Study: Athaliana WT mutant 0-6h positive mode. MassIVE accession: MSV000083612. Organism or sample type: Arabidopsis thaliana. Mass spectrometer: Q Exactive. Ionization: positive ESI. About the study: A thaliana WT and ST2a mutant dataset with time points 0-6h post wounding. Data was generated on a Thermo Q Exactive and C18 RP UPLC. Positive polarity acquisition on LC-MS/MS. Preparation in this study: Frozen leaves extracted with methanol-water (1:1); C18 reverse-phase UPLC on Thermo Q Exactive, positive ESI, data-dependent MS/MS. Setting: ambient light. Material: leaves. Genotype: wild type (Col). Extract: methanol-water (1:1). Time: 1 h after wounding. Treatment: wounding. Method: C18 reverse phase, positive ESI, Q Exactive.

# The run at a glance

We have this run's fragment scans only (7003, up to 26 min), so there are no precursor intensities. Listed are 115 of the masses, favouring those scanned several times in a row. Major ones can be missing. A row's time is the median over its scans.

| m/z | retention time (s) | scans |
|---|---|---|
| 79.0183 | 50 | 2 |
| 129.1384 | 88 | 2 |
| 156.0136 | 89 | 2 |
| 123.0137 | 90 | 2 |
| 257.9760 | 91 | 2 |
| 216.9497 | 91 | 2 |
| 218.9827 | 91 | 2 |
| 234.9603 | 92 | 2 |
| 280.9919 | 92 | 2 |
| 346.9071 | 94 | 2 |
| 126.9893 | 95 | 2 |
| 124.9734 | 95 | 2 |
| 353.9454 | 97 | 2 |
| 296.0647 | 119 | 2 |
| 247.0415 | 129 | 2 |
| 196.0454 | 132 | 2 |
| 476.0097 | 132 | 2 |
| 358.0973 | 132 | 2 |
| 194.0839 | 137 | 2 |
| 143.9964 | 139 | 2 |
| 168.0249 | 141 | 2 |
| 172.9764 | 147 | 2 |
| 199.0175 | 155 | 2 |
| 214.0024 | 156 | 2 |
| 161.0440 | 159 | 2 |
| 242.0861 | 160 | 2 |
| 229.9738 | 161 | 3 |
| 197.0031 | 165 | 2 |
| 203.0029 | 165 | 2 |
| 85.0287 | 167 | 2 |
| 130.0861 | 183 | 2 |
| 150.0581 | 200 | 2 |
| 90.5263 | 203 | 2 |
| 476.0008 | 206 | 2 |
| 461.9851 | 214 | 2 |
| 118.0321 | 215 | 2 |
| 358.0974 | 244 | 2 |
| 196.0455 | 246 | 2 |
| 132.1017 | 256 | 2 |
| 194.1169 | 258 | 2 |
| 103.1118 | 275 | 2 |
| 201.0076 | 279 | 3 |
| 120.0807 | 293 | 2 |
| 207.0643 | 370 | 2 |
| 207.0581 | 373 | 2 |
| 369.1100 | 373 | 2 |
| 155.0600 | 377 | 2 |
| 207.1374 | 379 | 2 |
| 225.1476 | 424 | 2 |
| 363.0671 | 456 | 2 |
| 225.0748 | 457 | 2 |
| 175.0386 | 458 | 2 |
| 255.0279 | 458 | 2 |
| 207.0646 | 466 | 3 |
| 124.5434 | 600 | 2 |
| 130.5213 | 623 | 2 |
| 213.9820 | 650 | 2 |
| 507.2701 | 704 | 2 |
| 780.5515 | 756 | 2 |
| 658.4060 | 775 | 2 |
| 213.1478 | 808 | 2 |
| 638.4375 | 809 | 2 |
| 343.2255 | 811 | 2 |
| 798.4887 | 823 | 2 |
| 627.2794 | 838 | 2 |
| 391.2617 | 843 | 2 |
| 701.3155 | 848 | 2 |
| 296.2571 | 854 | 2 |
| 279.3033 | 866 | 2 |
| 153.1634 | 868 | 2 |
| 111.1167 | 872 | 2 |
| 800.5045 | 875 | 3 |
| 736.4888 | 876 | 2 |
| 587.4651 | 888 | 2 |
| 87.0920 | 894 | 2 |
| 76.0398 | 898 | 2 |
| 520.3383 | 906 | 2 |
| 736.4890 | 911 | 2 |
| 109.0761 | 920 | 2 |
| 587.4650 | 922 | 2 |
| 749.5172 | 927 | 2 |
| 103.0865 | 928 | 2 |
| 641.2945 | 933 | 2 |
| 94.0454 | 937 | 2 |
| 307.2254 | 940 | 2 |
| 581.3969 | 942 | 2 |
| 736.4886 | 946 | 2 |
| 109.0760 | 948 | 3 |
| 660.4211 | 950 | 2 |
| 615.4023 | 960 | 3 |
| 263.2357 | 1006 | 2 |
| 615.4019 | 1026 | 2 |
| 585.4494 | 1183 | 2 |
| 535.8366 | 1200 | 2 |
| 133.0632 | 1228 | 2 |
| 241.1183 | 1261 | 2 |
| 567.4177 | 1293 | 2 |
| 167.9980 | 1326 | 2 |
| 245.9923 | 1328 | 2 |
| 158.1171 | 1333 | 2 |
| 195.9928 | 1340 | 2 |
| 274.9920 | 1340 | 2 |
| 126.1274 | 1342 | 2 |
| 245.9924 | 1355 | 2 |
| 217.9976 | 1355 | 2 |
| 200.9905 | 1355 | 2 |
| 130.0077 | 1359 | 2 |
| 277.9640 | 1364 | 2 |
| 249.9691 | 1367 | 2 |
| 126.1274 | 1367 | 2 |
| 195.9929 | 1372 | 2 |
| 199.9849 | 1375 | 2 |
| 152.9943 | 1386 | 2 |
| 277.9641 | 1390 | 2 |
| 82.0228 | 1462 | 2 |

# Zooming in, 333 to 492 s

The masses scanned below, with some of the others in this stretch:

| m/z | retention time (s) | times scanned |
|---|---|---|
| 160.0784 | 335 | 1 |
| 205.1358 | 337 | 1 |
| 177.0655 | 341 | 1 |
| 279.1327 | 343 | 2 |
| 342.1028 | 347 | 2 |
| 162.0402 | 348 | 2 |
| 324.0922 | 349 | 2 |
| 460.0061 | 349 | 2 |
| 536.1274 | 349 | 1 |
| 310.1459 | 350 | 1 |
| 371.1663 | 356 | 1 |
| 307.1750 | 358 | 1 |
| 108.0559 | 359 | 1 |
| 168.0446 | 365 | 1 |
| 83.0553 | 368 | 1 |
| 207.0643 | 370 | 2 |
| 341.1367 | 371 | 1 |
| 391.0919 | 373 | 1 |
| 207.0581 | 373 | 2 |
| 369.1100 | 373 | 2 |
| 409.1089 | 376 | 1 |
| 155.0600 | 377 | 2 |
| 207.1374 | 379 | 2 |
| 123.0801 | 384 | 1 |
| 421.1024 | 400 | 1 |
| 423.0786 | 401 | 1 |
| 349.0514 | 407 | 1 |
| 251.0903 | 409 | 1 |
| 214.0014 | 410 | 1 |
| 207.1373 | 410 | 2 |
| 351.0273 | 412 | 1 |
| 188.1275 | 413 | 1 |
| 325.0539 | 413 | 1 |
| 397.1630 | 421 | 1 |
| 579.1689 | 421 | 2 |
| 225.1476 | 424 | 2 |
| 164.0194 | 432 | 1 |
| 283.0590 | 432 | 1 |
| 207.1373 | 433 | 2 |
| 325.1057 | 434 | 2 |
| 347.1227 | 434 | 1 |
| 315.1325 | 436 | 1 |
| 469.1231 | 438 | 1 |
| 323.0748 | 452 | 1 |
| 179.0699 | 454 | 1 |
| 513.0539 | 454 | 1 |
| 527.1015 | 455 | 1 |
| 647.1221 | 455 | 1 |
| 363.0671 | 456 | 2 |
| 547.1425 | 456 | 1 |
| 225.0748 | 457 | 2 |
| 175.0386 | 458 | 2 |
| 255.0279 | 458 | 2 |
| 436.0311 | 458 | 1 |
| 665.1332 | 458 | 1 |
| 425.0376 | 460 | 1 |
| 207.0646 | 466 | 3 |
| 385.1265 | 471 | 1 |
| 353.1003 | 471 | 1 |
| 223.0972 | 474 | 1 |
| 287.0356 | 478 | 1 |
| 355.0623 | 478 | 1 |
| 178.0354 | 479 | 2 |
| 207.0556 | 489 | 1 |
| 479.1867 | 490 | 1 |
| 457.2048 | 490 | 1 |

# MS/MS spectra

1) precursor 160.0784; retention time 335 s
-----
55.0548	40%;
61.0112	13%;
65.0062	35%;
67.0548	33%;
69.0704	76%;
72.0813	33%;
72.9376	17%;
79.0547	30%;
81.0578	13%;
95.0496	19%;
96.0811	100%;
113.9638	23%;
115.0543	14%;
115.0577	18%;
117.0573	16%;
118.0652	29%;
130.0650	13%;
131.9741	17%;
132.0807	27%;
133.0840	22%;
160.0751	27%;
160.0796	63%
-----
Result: Ion C7H14NOS+, likely [M+H]+ of C7H13NOS; structure open.
Candidates for C7H13NOS [M+H]+, with the chance of each:
  6-methylsulfinylhexanenitrile, C[S+]([O-])CCCCCC#N: 59%
  other: 41%
Annotated peaks:
  m/z 55.0548 C4H7+
  m/z 61.0112 C2H5S+ (C5H9NO lost)
  m/z 65.0062 CH5OS+ (C6H9N lost)
  m/z 67.0548 C5H7+ (C2H7NOS lost)
  m/z 69.0704 C5H9+ (C2H5NOS lost)
  m/z 72.0813 C4H10N+ (C3H4OS lost)
  m/z 79.0547 C6H7+
  m/z 95.0496 C6H7O+
  m/z 96.0811 C6H10N+ (CH4OS lost)
  m/z 115.0577 C6H11S+ (CH3NO lost)
  m/z 160.0796 C7H14NOS+ precursor

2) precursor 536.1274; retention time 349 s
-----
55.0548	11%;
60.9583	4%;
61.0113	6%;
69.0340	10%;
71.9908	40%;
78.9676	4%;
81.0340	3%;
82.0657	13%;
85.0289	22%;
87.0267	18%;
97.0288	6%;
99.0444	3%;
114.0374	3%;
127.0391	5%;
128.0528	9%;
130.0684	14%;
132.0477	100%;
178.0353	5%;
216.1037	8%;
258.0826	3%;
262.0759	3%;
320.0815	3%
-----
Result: Ion C18H34NO11S3+, likely [M+H]+ of C18H33NO11S3; structure open. Class: Organooxygen compounds.
Annotated peaks:
  m/z 55.0548 C4H7+
  m/z 61.0113 C2H5S+
  m/z 69.0340 C4H5O+
  m/z 71.9908 C2H2NS+
  m/z 82.0657 C5H8N+
  m/z 85.0289 C4H5O2+
  m/z 87.0267 C4H7S+
  m/z 97.0288 C5H5O2+
  m/z 127.0391 C6H7O3+
  m/z 128.0528 C6H10NS+
  m/z 130.0684 C6H12NS+
  m/z 132.0477 C5H10NOS+

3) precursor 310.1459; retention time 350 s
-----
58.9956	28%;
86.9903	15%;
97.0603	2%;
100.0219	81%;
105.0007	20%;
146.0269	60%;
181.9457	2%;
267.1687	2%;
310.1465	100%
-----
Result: Ranked ion formulas (unconfirmed): C16H24NO3S+, score 0.90. The first would be C16H23NO3S as [M+H]+. Assuming C16H24NO3S+: assigned ions: 146.0269 C5H8NO2S+, 105.0007 C3H5O2S+, 100.0219 C4H6NS+, 86.9903 C3H3OS+, 58.9956 C2H3S+.

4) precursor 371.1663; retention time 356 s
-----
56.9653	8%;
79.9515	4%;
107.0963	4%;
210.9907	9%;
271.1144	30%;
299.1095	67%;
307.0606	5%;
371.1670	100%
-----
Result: Ranked ion formulas (unconfirmed): C22H27O3S+, score 0.55. The first would be C22H26O3S as [M+H]+. Assuming C22H27O3S+: assigned product ions: 299.1095 C18H19O2S+, 271.1144 C17H19OS+.

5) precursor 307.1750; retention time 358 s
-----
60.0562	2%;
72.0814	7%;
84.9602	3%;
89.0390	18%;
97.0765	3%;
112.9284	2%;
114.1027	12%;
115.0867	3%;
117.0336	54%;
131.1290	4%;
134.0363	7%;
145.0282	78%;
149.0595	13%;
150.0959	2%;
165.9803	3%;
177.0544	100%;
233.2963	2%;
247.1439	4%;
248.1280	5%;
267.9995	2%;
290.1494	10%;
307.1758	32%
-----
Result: Formula C15H22N4O3, ion [M+H]+. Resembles Feruloyl agmatine (COc1cc(C=CC(=O)NCCCCN=C(N)N)ccc1O) but not peak for peak; possibly an isomer. (Phenylpropanoids and polyketides > Cinnamic acids and derivatives).
Annotated peaks:
  m/z 114.1027 C5H12N3+
  m/z 115.0867 C5H11N2O+
  m/z 117.0336 C8H5O+
  m/z 131.1290 C5H15N4+
  m/z 145.0282 C9H5O2+
  m/z 149.0595 C9H9O2+
  m/z 177.0544 C10H9O3+
  m/z 247.1439 C14H19N2O2+ (CH4N2O lost)
  m/z 248.1280 C14H18NO3+ (CH5N3 lost)
  m/z 290.1494 C15H20N3O3+ (NH3 lost)
  m/z 307.1758 C15H23N4O3+ precursor

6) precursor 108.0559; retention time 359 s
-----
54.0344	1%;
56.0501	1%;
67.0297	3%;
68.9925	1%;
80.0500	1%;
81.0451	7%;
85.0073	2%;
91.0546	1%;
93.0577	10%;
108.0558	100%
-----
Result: Ion C5H6N3+, likely [M+H]+ of C5H5N3; structure open.

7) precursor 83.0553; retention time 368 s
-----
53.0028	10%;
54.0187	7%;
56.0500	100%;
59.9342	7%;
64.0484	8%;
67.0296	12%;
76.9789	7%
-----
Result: Not annotated.

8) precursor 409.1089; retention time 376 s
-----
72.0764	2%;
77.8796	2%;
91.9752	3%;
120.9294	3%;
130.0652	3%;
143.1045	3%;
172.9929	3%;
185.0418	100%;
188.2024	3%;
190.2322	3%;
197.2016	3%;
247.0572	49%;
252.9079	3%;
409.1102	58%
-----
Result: Ion C17H22NaO10+, likely [M+Na]+ of C17H22O10; structure open.
Annotated peaks:
  m/z 185.0418 C6H10NaO5+
  m/z 247.0572 C11H12NaO5+
  m/z 409.1102 C17H22NaO10+ precursor

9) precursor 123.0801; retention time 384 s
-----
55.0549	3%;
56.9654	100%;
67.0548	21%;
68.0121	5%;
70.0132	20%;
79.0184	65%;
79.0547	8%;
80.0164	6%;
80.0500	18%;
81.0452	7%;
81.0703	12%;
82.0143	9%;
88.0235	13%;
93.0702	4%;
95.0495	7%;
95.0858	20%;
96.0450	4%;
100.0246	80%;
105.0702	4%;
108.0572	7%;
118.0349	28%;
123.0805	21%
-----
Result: Ion C8H11O+, likely [M+H]+ of C8H10O; structure open. Much of the strong signal is not assigned to this ion.

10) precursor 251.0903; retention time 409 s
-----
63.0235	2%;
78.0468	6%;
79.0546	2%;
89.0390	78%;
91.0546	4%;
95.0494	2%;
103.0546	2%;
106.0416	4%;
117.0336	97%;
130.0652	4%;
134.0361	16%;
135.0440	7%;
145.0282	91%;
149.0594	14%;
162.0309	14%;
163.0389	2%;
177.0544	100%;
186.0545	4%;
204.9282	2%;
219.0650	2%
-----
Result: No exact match. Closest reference: Ethyl caffeate, CCOC(=O)C=Cc1ccc(O)c(O)c1 ([M+H]+ 209.0808), shifted by +42.0106 (+C2H2O). Ion C13H15O5+, neutral C13H14O5. Treat the relationship as a lead only.
Annotated peaks:
  m/z 79.0546 C6H7+
  m/z 89.0390 C7H5+
  m/z 91.0546 C7H7+
  m/z 117.0336 C8H5O+
  m/z 135.0440 C8H7O2+
  m/z 145.0282 C9H5O2+
  m/z 149.0594 C9H9O2+
  m/z 163.0389 C9H7O3+ (C4H8O2 lost)
  m/z 177.0544 C10H9O3+ (C3H6O2 lost)

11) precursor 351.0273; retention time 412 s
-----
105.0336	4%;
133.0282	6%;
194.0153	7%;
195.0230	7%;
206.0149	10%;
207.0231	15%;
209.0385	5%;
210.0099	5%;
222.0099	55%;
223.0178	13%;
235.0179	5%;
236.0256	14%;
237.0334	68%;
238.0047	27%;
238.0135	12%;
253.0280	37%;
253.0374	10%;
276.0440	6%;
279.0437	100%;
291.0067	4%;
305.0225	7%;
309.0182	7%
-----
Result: Formula only (level 4): ion C14H11N2O7S+; adduct uncertain.
Annotated peaks:
  m/z 105.0336 C7H5O+
  m/z 133.0282 C8H5O2+
  m/z 195.0230 C8H7N2O2S+
  m/z 206.0149 C9H6N2O2S+•
  m/z 207.0231 C9H7N2O2S+
  m/z 222.0099 C9H6N2O3S+•
  m/z 223.0178 C9H7N2O3S+
  m/z 235.0179 C10H7N2O3S+
  m/z 236.0256 C10H8N2O3S+•
  m/z 237.0334 C10H9N2O3S+
  m/z 238.0047 C9H6N2O4S+•
  m/z 253.0280 C10H9N2O4S+ (C4H2O3 lost)
  m/z 279.0437 C12H11N2O4S+ (C2O3 lost)
  m/z 291.0067 C12H7N2O5S+ (C2H4O2 lost)
  m/z 305.0225 C13H9N2O5S+ (CH2O2 lost)
  m/z 309.0182 C12H9N2O6S+ (C2H2O lost)

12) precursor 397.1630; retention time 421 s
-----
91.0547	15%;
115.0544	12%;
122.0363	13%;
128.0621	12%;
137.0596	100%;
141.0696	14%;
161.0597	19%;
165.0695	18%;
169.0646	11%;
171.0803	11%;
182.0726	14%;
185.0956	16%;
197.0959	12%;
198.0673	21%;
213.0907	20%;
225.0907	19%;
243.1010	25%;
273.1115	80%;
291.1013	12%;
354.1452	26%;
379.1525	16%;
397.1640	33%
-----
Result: Composition C23H25O6+; not identified further.
Annotated peaks:
  m/z 91.0547 C7H7+
  m/z 115.0544 C9H7+
  m/z 122.0363 C7H6O2+•
  m/z 128.0621 C10H8+•
  m/z 137.0596 C8H9O2+
  m/z 141.0696 C11H9+
  m/z 161.0597 C10H9O2+
  m/z 165.0695 C13H9+
  m/z 169.0646 C12H9O+
  m/z 171.0803 C12H11O+
  m/z 182.0726 C13H10O+•
  m/z 185.0956 C13H13O+
  m/z 197.0959 C14H13O+
  m/z 198.0673 C13H10O2+•
  m/z 213.0907 C14H13O2+
  m/z 225.0907 C15H13O2+
  m/z 243.1010 C15H15O3+
  m/z 273.1115 C16H17O4+
  m/z 291.1013 C19H15O3+
  m/z 354.1452 C21H22O5+•
  m/z 397.1640 C23H25O6+ precursor

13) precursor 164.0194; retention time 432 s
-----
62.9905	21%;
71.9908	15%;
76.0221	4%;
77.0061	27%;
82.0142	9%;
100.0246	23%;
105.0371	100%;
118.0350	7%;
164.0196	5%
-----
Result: Ion C5H10NOS2+, likely [M+H]+ of C5H9NOS2; structure open. Class: Sulfoxides.
Candidates for C5H9NOS2 [M+H]+, with the chance of each:
  Iberin, C[S+]([O-])CCCN=C=S: 61%
  other: 39%
Annotated peaks:
  m/z 62.9905 CH3OS+
  m/z 71.9908 C2H2NS+ (C3H8OS lost)
  m/z 76.0221 C2H6NS+ (C3H4OS lost)
  m/z 77.0061 C2H5OS+ (C3H5NS lost)
  m/z 105.0371 C4H9OS+ (CHNS lost)
  m/z 164.0196 C5H10NOS2+ precursor

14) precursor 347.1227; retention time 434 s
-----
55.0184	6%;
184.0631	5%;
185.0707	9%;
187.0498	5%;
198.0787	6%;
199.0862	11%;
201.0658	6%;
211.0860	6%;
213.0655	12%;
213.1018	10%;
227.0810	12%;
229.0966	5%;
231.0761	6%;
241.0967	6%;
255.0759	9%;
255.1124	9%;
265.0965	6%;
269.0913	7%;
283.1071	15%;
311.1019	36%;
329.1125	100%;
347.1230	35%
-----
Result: Ion C17H19N2O6+, likely [M+H]+ of C17H18N2O6; structure open.
Annotated peaks:
  m/z 55.0184 C3H3O+
  m/z 185.0707 C11H9N2O+
  m/z 187.0498 C10H7N2O2+
  m/z 199.0862 C12H11N2O+
  m/z 201.0658 C11H9N2O2+
  m/z 211.0860 C13H11N2O+
  m/z 213.0655 C12H9N2O2+
  m/z 213.1018 C13H13N2O+
  m/z 227.0810 C13H11N2O2+
  m/z 229.0966 C13H13N2O2+
  m/z 231.0761 C12H11N2O3+
  m/z 241.0967 C14H13N2O2+
  m/z 255.0759 C14H11N2O3+ (C3H8O3 lost)
  m/z 255.1124 C15H15N2O2+ (C2H4O4 lost)
  m/z 265.0965 C16H13N2O2+
  m/z 269.0913 C15H13N2O3+ (C2H6O3 lost)
  m/z 283.1071 C16H15N2O3+ (CH2O2 + H2O lost)
  m/z 311.1019 C17H15N2O4+ (2 H2O lost)
  m/z 329.1125 C17H17N2O5+ (H2O lost)
  m/z 347.1230 C17H19N2O6+ precursor

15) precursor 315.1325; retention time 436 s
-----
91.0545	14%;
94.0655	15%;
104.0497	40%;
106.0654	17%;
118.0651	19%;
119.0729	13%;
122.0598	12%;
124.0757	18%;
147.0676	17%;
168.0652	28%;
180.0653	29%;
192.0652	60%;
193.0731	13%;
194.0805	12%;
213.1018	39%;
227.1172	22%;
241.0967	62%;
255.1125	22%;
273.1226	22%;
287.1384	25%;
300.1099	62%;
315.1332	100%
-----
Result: Best formula C17H18N2O4 as [M+H]+; not identified further.
Annotated peaks:
  m/z 91.0545 C7H7+
  m/z 94.0655 C6H8N+
  m/z 104.0497 C7H6N+
  m/z 106.0654 C7H8N+
  m/z 118.0651 C8H8N+
  m/z 119.0729 C8H9N+•
  m/z 122.0598 C7H8NO+
  m/z 124.0757 C7H10NO+
  m/z 147.0676 C9H9NO+•
  m/z 168.0652 C8H10NO3+
  m/z 180.0653 C9H10NO3+
  m/z 192.0652 C10H10NO3+
  m/z 193.0731 C10H11NO3+•
  m/z 213.1018 C13H13N2O+
  m/z 241.0967 C14H13N2O2+ (C3H6O2 lost)
  m/z 255.1125 C15H15N2O2+ (C2H4O2 lost)
  m/z 273.1226 C15H17N2O3+ (C2H2O lost)
  m/z 287.1384 C16H19N2O3+ (CO lost)
  m/z 300.1099 C16H16N2O4+•
  m/z 315.1332 C17H19N2O4+ precursor

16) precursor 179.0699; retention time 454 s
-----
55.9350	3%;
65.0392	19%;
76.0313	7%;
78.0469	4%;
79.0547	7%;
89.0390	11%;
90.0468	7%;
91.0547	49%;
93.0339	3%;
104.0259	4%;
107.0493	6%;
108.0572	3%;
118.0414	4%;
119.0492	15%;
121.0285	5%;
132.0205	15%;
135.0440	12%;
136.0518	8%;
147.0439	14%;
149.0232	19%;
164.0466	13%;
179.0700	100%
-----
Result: Composition C10H11O3+; not identified further.
Annotated peaks:
  m/z 65.0392 C5H5+
  m/z 76.0313 C6H4+•
  m/z 79.0547 C6H7+
  m/z 89.0390 C7H5+ (C3H6O3 lost)
  m/z 90.0468 C7H6+•
  m/z 91.0547 C7H7+ (C3H4O3 lost)
  m/z 93.0339 C6H5O+ (C4H6O2 lost)
  m/z 107.0493 C7H7O+ (C3H4O2 lost)
  m/z 119.0492 C8H7O+ (C2H4O2 lost)
  m/z 121.0285 C7H5O2+ (C3H6O lost)
  m/z 135.0440 C8H7O2+ (C2H4O lost)
  m/z 136.0518 C8H8O2+•
  m/z 147.0439 C9H7O2+ (CH4O lost)
  m/z 149.0232 C8H5O3+ (C2H6 lost)
  m/z 164.0466 C9H8O3+•
  m/z 179.0700 C10H11O3+ precursor

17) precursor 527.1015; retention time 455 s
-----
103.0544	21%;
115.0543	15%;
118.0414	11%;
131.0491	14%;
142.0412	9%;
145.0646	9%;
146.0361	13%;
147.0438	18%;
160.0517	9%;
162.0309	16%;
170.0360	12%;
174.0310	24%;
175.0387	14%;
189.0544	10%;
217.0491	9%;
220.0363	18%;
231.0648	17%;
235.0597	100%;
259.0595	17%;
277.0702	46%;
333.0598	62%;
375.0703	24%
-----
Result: Formula only (level 4): C22H22O15, [M+H]+.
Annotated peaks:
  m/z 103.0544 C8H7+
  m/z 115.0543 C9H7+
  m/z 118.0414 C8H6O+•
  m/z 131.0491 C9H7O+
  m/z 145.0646 C10H9O+
  m/z 146.0361 C9H6O2+•
  m/z 147.0438 C9H7O2+
  m/z 162.0309 C9H6O3+•
  m/z 170.0360 C11H6O2+•
  m/z 174.0310 C10H6O3+•
  m/z 175.0387 C10H7O3+
  m/z 189.0544 C11H9O3+
  m/z 217.0491 C12H9O4+
  m/z 220.0363 C11H8O5+•
  m/z 231.0648 C13H11O4+
  m/z 235.0597 C12H11O5+
  m/z 259.0595 C14H11O5+
  m/z 277.0702 C14H13O6+
  m/z 333.0598 C16H13O8+
  m/z 375.0703 C18H15O9+

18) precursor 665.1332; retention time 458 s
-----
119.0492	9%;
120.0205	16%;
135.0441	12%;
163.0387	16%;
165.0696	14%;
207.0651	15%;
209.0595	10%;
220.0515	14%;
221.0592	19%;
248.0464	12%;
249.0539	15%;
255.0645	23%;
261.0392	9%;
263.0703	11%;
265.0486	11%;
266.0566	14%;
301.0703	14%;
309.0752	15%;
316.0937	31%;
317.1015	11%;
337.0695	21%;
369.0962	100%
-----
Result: Ranked ion formulas (unconfirmed): C27H30NaO18+, score 0.14.

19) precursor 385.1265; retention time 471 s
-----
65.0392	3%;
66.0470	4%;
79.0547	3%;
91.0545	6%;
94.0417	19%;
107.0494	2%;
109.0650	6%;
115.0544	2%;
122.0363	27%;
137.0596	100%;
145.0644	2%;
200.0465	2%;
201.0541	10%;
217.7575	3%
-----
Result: Tentative composition C21H21O7+.
Annotated peaks:
  m/z 91.0545 C7H7+
  m/z 94.0417 C6H6O+•
  m/z 109.0650 C7H9O+
  m/z 122.0363 C7H6O2+•
  m/z 137.0596 C8H9O2+
  m/z 201.0541 C12H9O3+

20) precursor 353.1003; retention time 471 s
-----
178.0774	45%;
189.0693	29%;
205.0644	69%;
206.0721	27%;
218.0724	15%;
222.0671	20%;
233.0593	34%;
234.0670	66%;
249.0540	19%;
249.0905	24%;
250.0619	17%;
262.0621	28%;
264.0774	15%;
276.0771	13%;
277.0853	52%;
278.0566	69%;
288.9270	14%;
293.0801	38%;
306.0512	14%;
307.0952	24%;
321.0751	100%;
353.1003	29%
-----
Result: Ion C20H17O6+, likely [M+H]+ of C20H16O6; structure open.
Annotated peaks:
  m/z 178.0774 C14H10+•
  m/z 189.0693 C15H9+
  m/z 205.0644 C15H9O+
  m/z 206.0721 C15H10O+•
  m/z 218.0724 C16H10O+•
  m/z 222.0671 C15H10O2+•
  m/z 233.0593 C16H9O2+
  m/z 234.0670 C16H10O2+•
  m/z 249.0540 C16H9O3+
  m/z 249.0905 C17H13O2+
  m/z 250.0619 C16H10O3+•
  m/z 262.0621 C17H10O3+•
  m/z 264.0774 C17H12O3+•
  m/z 277.0853 C18H13O3+ (C2H4O3 lost)
  m/z 278.0566 C17H10O4+•
  m/z 293.0801 C18H13O4+ (C2H4O2 lost)
  m/z 321.0751 C19H13O5+ (CH4O lost)
  m/z 353.1003 C20H17O6+ precursor

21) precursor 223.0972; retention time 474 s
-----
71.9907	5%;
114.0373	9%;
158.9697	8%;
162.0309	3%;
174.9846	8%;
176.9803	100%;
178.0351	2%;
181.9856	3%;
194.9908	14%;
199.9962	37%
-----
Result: Composition C12H15O4+; not identified further. Much of the strong signal is not assigned to this ion.

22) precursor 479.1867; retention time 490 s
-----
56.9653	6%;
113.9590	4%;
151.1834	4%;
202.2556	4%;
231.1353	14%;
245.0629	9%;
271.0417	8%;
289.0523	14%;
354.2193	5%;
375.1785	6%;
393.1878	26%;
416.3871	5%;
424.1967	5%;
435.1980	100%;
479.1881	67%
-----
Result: Ion C22H32NaO10+, likely [M+Na]+ of C22H32O10; structure open.
Candidates for C22H32O10 [M+Na]+, with the chance of each:
  CC1=CC(=O)CC(C)(C)C1C=CC(C)OC1OC(COC(=O)CC(=O)O)C(O)C(O)C1O (in silico): 16%
  other: 84%
Annotated peaks:
  m/z 231.1353 C13H20NaO2+
  m/z 245.0629 C8H14NaO7+
  m/z 271.0417 C9H12NaO8+
  m/z 289.0523 C9H14NaO9+
  m/z 375.1785 C19H28NaO6+
  m/z 393.1878 C19H30NaO7+ (C3H2O3 lost)
  m/z 435.1980 C21H32NaO8+ (CO2 lost)
  m/z 479.1881 C22H32NaO10+ precursor

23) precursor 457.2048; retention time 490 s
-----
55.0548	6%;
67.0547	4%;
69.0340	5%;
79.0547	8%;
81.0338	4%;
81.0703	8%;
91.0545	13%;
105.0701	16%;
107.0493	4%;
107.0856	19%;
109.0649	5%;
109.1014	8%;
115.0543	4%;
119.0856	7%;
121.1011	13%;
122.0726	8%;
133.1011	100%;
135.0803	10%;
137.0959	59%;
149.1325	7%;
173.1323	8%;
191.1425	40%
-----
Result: Appears at about the same time as scan 22, and together they fit one molecule, C22H32O10, as [M+Na]+ there and [M+H]+ here. That would make the ion C22H33O10+.
Annotated peaks:
  m/z 55.0548 C4H7+
  m/z 69.0340 C4H5O+
  m/z 79.0547 C6H7+
  m/z 81.0703 C6H9+
  m/z 91.0545 C7H7+
  m/z 105.0701 C8H9+
  m/z 107.0493 C7H7O+
  m/z 107.0856 C8H11+
  m/z 109.0649 C7H9O+
  m/z 109.1014 C8H13+
  m/z 115.0543 C9H7+
  m/z 119.0856 C9H11+
  m/z 121.1011 C9H13+
  m/z 133.1011 C10H13+
  m/z 135.0803 C9H11O+
  m/z 137.0959 C9H13O+
  m/z 149.1325 C11H17+
  m/z 173.1323 C13H17+
  m/z 191.1425 C13H19O+

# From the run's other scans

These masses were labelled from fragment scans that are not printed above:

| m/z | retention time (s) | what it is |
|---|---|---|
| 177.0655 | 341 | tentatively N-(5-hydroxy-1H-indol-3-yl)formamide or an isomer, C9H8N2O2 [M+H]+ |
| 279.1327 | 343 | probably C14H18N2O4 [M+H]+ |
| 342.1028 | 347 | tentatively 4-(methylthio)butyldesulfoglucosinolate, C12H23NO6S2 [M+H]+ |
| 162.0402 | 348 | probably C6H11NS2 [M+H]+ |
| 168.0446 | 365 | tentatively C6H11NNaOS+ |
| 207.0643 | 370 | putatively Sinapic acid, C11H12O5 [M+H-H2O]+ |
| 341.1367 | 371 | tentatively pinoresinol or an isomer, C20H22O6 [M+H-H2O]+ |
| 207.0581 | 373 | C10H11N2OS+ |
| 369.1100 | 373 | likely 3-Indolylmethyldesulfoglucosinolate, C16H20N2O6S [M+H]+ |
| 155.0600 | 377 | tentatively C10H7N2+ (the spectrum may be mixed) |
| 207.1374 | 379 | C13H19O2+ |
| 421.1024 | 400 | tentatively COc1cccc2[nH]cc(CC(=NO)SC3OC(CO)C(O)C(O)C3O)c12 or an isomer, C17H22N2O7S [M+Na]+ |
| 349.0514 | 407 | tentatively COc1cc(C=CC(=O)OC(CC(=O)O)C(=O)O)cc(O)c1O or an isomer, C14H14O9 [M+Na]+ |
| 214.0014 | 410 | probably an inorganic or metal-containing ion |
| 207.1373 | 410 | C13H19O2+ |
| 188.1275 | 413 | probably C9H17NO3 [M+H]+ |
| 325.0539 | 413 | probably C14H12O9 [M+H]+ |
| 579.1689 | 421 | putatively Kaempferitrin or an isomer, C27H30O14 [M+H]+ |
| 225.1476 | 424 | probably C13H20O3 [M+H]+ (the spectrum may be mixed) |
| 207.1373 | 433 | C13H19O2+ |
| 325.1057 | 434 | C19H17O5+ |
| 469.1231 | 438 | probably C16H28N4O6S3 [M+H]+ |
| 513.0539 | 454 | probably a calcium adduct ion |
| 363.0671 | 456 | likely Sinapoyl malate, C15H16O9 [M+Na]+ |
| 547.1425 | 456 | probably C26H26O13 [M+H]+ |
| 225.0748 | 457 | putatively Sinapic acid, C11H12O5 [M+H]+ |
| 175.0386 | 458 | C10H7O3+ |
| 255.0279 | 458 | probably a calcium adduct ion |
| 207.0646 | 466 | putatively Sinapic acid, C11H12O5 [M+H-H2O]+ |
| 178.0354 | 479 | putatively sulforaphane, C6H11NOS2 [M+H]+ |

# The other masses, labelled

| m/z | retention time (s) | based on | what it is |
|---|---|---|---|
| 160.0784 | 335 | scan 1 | probably C7H13NOS [M+H]+ |
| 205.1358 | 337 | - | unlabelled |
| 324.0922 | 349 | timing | probably [M+H-H2O]+ of the molecule that gives 342.1028 (tentatively 4-(methylthio)butyldesulfoglucosinolate) |
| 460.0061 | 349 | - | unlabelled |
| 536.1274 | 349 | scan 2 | probably C18H33NO11S3 [M+H]+ |
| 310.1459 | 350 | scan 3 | unlabelled |
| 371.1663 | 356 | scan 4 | unlabelled |
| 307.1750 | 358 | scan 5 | tentatively Feruloyl agmatine or an isomer, C15H22N4O3 [M+H]+ |
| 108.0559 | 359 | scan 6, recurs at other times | probably C5H5N3 [M+H]+ (perhaps background, or a peak's tail) |
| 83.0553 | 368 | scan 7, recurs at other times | unlabelled (perhaps background, or a peak's tail) |
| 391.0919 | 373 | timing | probably [M+Na]+ of the molecule that gives 369.1100 (likely 3-Indolylmethyldesulfoglucosinolate) |
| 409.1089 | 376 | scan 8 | probably C17H22O10 [M+Na]+ |
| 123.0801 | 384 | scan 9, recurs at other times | probably C8H10O [M+H]+ (the spectrum may be mixed) (perhaps background, or a peak's tail) |
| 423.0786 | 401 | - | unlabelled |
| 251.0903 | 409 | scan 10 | probably C13H14O5 [M+H]+ |
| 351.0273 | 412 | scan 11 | C14H11N2O7S+ |
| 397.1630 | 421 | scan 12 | C23H25O6+ |
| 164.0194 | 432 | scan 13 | probably C5H9NOS2 [M+H]+ |
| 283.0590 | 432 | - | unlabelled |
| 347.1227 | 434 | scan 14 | probably C17H18N2O6 [M+H]+ |
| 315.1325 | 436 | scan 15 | probably C17H18N2O4 [M+H]+ |
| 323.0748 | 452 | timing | probably [M+H-H2O]+ of the molecule that gives 363.0671 (likely Sinapoyl malate) |
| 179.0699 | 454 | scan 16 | C10H11O3+ |
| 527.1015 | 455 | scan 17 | probably C22H22O15 [M+H]+ |
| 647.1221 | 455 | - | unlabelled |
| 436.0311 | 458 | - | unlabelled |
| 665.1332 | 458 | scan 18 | unlabelled |
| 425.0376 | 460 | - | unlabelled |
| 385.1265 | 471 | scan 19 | tentatively C21H21O7+ |
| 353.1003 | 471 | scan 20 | probably C20H16O6 [M+H]+ |
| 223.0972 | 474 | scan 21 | probably C12H15O4+ (the spectrum may be mixed) |
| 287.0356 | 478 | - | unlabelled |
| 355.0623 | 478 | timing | probably [2M+H]+ of the molecule that gives 178.0354 (putatively sulforaphane) |
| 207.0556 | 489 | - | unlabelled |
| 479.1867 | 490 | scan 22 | probably C22H32O10 [M+Na]+ |
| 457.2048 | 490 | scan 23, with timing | probably [M+H]+ of the molecule that gives 479.1867 (C22H32O10) |

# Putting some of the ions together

- At 347 s, 2 masses probably come from one molecule, tentatively 4-(methylthio)butyldesulfoglucosinolate (C12H23NO6S2): 342.1028 [M+H]+ and 324.0922 [M+H-H2O]+.
- At 373 s, 2 masses probably come from one molecule, likely 3-Indolylmethyldesulfoglucosinolate (C16H20N2O6S): 369.1100 [M+H]+ and 391.0919 [M+Na]+.
- At 456 s, 2 masses probably come from one molecule, likely Sinapoyl malate (C15H16O9): 363.0671 [M+Na]+ and 323.0748 [M+H-H2O]+.
- At 479 s, 2 masses probably come from one molecule, putatively sulforaphane (C6H11NOS2): 178.0354 [M+H]+ and 355.0623 [2M+H]+.
- At 490 s, 2 masses probably come from one molecule, C22H32O10: 479.1867 [M+Na]+ and 457.2048 [M+H]+.